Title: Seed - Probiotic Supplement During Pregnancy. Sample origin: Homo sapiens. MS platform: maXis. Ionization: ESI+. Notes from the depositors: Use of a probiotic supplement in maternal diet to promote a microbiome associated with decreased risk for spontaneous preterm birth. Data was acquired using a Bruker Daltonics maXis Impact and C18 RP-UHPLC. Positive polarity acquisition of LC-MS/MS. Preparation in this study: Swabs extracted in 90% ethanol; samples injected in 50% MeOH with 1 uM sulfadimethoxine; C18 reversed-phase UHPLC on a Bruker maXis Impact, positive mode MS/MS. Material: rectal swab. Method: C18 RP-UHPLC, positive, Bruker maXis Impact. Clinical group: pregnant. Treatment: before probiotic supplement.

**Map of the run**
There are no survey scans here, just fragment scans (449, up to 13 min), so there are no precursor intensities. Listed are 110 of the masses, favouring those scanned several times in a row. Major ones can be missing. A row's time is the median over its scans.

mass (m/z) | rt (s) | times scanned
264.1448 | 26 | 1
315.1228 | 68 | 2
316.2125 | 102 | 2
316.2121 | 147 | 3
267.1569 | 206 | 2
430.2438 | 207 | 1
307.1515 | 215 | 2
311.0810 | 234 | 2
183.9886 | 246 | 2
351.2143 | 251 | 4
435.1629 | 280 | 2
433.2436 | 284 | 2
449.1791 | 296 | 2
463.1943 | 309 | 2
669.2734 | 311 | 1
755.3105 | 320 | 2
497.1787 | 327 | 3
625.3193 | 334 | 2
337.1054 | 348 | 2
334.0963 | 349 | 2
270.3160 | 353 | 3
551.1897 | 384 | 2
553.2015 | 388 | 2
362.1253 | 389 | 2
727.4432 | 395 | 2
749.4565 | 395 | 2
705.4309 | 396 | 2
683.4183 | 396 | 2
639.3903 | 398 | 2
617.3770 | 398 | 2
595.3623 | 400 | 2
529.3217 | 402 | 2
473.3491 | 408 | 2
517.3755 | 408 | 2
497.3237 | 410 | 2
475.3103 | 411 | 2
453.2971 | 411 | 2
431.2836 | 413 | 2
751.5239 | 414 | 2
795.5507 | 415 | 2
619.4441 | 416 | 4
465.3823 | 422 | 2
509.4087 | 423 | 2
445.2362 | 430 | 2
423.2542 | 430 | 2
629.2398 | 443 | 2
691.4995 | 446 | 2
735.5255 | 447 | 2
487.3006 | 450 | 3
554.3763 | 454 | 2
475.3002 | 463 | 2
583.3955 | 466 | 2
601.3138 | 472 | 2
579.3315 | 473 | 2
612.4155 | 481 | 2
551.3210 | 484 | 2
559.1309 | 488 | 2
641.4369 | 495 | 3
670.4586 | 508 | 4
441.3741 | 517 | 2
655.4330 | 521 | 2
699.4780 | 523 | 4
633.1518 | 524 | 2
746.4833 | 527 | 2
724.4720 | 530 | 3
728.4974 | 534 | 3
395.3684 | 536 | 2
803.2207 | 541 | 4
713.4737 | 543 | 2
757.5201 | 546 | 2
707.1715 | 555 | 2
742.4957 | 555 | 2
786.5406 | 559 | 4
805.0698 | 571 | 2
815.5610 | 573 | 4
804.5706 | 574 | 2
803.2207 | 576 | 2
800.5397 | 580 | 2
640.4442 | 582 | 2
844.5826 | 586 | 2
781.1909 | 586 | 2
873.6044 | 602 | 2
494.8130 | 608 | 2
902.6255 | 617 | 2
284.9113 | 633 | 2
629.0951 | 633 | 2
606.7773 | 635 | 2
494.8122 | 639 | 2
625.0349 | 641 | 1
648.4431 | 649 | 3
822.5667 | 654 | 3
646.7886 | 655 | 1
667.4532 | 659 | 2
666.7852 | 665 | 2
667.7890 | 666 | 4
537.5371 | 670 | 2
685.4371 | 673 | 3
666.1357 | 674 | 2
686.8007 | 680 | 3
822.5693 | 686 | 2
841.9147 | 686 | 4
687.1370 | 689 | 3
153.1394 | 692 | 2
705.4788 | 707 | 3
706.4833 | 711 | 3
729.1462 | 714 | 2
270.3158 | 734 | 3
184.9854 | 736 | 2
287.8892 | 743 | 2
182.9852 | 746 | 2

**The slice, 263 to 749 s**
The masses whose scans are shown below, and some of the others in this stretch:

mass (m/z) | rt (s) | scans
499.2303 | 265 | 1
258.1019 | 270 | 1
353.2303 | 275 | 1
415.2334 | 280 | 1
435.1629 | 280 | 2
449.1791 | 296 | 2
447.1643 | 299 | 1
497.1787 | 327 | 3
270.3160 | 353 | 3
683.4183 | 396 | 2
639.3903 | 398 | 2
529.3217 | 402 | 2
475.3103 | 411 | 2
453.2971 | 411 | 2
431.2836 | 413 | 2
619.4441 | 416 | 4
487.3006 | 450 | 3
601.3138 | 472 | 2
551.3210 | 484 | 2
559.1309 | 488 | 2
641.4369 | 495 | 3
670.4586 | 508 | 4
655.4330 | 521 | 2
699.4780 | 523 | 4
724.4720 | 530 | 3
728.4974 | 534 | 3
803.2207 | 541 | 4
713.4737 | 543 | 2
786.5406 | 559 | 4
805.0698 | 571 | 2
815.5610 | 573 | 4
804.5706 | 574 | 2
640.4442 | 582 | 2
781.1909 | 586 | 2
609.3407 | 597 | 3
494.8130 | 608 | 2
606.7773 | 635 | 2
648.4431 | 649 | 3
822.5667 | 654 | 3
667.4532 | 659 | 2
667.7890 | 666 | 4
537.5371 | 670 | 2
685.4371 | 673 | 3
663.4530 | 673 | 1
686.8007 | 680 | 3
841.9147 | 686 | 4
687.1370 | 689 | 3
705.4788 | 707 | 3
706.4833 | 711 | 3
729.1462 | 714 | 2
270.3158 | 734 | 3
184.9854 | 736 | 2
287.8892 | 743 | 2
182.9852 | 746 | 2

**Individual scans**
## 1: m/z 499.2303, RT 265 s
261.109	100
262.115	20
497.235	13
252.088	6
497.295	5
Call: Best ion formula, uncertain: C26H36NaO8+. Confidence 0.86.

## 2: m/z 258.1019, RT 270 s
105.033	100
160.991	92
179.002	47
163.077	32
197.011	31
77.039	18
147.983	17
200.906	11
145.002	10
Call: Reads as metal adduct ion. Confidence 0.55.

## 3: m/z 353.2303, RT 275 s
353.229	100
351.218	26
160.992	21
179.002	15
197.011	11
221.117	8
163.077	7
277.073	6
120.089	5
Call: Best ion formula, uncertain: C18H34NaO5+. This scan alone may not settle the call.

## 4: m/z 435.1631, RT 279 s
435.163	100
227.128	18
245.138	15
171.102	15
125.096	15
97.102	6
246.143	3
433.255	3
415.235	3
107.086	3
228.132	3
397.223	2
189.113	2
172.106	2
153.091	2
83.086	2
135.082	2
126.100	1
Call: Best ion formula, uncertain: C20H28NaO9+. This scan alone may not settle the call. Confidence 0.72.

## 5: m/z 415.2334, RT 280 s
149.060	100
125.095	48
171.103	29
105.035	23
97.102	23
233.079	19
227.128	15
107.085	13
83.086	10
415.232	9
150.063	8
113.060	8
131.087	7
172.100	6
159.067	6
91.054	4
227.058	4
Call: Composition C21H35O8+; not identified further. This scan alone may not settle the call. Confidence 0.94.

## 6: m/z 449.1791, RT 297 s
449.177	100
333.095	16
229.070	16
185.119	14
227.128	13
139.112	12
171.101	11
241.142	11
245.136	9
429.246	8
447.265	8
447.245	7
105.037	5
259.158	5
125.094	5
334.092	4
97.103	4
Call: Best ion formula, uncertain: C21H30NaO9+. This scan alone may not settle the call. Confidence 0.71.

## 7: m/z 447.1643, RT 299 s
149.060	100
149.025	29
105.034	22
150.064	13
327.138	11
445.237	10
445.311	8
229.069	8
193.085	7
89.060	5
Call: Assigned ions: 149.060 C9H9O2+, 149.025 C8H5O3+. Best ion formula, uncertain: C23H27O9+. Confidence 0.90.
Chance of each structure for C23H26O9 [M+H]+:
  O=C(OCCOCCOCCOCCOC(=O)c1ccccc1C(=O)O)c1ccccc1 (in silico) (0.13)
  O=C(OCCOCCOC(=O)c1ccccc1C(=O)OCCOCCO)c1ccccc1 (in silico) (0.06)
  not listed (0.81)

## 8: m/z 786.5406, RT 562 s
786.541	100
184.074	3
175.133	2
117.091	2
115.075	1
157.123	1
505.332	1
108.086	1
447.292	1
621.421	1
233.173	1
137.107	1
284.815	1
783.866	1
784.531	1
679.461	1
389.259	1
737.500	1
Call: Best ion formula, uncertain: C44H78NNaO7P+. This ion alone may not settle the call. Confidence 0.57.

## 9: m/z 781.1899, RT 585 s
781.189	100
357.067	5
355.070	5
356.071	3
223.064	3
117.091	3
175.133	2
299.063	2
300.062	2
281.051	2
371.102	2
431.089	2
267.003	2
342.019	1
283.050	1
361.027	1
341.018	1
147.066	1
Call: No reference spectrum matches. No confident formula.

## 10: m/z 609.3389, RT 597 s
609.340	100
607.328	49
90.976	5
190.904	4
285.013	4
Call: Best ion formula, uncertain: C34H50NaO8+. This scan alone may not settle the call.

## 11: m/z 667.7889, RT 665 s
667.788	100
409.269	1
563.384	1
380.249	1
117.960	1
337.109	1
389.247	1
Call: Reads as inorganic or metal-containing ion. This scan alone may not settle the call. Confidence 0.66.

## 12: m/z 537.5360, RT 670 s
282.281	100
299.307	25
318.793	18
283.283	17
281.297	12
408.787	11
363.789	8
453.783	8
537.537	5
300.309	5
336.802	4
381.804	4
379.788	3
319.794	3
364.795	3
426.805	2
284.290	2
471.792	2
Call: Fragment formulas: 299.307 C18H39N2O+, 282.281 C18H36NO+, 281.297 C18H37N2+. Tentatively N-[2-(hexadecanoylamino)ethyl]hexadecanamide, CCCCCCCCCCCCCCCC(=O)NCCNC(=O)CCCCCCCCCCCCCCC or a related isomer (C34H68N2O2, [M+H]+). Confidence 0.65.

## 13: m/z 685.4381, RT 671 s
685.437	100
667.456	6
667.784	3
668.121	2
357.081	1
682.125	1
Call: Best ion formula, uncertain: C42H63NaO4P+. This ion alone may not settle the call.

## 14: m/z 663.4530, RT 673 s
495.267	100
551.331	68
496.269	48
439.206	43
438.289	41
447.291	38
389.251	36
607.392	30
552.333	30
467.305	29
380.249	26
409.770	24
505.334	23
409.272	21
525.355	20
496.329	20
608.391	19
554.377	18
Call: Peaks explained: 551.331 C34H48O4P+, 495.267 C30H40O4P+, 439.206 C26H32O4P+. Tentatively Tris(2,4-di-tert-butylphenyl)phosphate, CC(C)(C)c1ccc(OP(=O)(Oc2ccc(C(C)(C)C)cc2C(C)(C)C)Oc2ccc(C(C)(C)C)cc2C(C)(C)C)c(C(C)(C)C)c1 (C42H63O4P, [M+H]+). Confidence 0.52.
Chance of each structure for C42H63O4P [M+H]+:
  Tris(2,4-di-tert-butylphenyl)phosphate, CC(C)(C)c1ccc(OP(=O)(Oc2ccc(C(C)(C)C)cc2C(C)(C)C)Oc2ccc(C(C)(C)C)cc2C(C)(C)C)c(C(C)(C)C)c1 (0.52)
  tris(2,6-ditert-butylphenyl) phosphate, CC(C)(C)c1cccc(C(C)(C)C)c1OP(=O)(Oc1c(C(C)(C)C)cccc1C(C)(C)C)Oc1c(C(C)(C)C)cccc1C(C)(C)C (0.09)
  tris(3,5-ditert-butylphenyl) phosphate, CC(C)(C)c1cc(OP(=O)(Oc2cc(C(C)(C)C)cc(C(C)(C)C)c2)Oc2cc(C(C)(C)C)cc(C(C)(C)C)c2)cc(C(C)(C)C)c1 (0.05)
  not listed (0.34)

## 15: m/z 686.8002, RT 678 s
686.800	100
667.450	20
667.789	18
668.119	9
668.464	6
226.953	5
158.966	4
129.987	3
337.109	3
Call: Reads as inorganic or metal-containing ion. This scan alone may not settle the call. Confidence 0.78.

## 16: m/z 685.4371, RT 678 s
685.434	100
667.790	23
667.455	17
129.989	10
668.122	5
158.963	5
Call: Appears at about the same time as scan 14, and together they fit one molecule, C42H63O4P, as [M+H]+ there and [M+Na]+ here. So this ion is probably C42H63NaO4P+.

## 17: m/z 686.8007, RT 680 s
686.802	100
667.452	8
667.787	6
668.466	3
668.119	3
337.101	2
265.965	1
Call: Reads as inorganic or metal-containing ion. This scan alone may not settle the call. Confidence 0.75.

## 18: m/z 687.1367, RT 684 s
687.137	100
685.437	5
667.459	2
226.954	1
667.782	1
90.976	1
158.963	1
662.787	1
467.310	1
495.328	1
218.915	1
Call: Reads as inorganic or metal-containing ion. This scan alone may not settle the call. Confidence 0.69.

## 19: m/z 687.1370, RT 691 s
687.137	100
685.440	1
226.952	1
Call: Reads as inorganic or metal-containing ion. This scan alone may not settle the call. Confidence 0.78.

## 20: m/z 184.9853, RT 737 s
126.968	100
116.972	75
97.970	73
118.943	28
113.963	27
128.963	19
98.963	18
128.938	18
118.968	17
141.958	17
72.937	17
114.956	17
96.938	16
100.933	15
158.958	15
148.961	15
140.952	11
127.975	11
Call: Reads as inorganic or metal-containing ion. Confidence 0.80.

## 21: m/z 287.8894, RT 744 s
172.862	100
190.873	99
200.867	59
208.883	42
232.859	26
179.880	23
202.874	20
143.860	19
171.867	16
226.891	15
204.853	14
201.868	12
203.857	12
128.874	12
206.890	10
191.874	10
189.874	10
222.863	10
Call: Reads as inorganic or metal-containing ion. Confidence 0.80.

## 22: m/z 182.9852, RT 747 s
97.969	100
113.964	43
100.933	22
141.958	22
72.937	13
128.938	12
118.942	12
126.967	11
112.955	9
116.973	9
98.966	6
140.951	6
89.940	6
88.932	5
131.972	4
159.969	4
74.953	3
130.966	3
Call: Reads as inorganic or metal-containing ion. Confidence 0.80.

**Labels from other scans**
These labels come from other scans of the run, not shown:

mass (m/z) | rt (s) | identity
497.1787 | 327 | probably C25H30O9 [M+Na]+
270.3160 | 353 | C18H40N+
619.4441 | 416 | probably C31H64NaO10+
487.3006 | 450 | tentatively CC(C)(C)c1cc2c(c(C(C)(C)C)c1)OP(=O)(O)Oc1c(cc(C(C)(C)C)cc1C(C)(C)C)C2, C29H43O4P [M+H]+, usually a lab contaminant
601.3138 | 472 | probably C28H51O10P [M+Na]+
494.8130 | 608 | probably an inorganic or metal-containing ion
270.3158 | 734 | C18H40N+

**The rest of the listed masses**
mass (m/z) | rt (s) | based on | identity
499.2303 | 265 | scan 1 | tentatively C26H36NaO8+
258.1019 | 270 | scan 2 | probably a metal adduct ion
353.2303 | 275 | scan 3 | tentatively C18H34NaO5+
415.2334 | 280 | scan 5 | probably C21H35O8+
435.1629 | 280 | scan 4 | tentatively C20H28NaO9+
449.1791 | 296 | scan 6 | tentatively C21H30NaO9+
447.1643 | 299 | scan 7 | tentatively C23H27O9+
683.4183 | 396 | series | likely a PEG-type polymer or detergent, one of a series with steps of C2H4O
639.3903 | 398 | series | likely a PEG-type polymer or detergent, one of a series with steps of C2H4O
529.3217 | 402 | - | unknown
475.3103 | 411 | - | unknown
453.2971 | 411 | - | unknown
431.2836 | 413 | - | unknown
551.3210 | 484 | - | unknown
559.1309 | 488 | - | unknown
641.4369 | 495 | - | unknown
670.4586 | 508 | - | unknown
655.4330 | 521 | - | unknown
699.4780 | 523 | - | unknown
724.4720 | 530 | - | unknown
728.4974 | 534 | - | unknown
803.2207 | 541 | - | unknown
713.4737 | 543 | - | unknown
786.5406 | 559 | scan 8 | tentatively C44H78NNaO7P+
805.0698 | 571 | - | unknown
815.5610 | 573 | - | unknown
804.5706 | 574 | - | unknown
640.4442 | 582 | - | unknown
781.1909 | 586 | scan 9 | unknown
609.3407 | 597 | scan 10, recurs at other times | tentatively C34H50NaO8+ (perhaps background, or a peak's tail)
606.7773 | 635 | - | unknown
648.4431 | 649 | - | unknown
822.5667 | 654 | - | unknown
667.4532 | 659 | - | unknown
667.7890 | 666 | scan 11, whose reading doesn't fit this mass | unknown
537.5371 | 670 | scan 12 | tentatively N-[2-(hexadecanoylamino)ethyl]hexadecanamide or an isomer, C34H68N2O2 [M+H]+, usually a lab contaminant
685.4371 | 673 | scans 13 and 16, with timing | probably [M+Na]+ of the molecule that gives 663.4530 (tentatively Tris(2,4-di-tert-butylphenyl)phosphate), usually a lab contaminant
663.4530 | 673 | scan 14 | tentatively Tris(2,4-di-tert-butylphenyl)phosphate, C42H63O4P [M+H]+, usually a lab contaminant
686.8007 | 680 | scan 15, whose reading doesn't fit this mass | unknown
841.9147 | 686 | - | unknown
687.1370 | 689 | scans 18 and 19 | probably an inorganic or metal-containing ion
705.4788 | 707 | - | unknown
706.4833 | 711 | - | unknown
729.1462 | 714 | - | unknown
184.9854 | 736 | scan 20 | probably an inorganic or metal-containing ion
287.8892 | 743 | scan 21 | probably an inorganic or metal-containing ion
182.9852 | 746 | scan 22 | probably an inorganic or metal-containing ion

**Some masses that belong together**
- At 673 s, 2 masses probably come from one molecule, tentatively Tris(2,4-di-tert-butylphenyl)phosphate (C42H63O4P), usually a lab contaminant: 663.4530 [M+H]+ and 685.4371 [M+Na]+.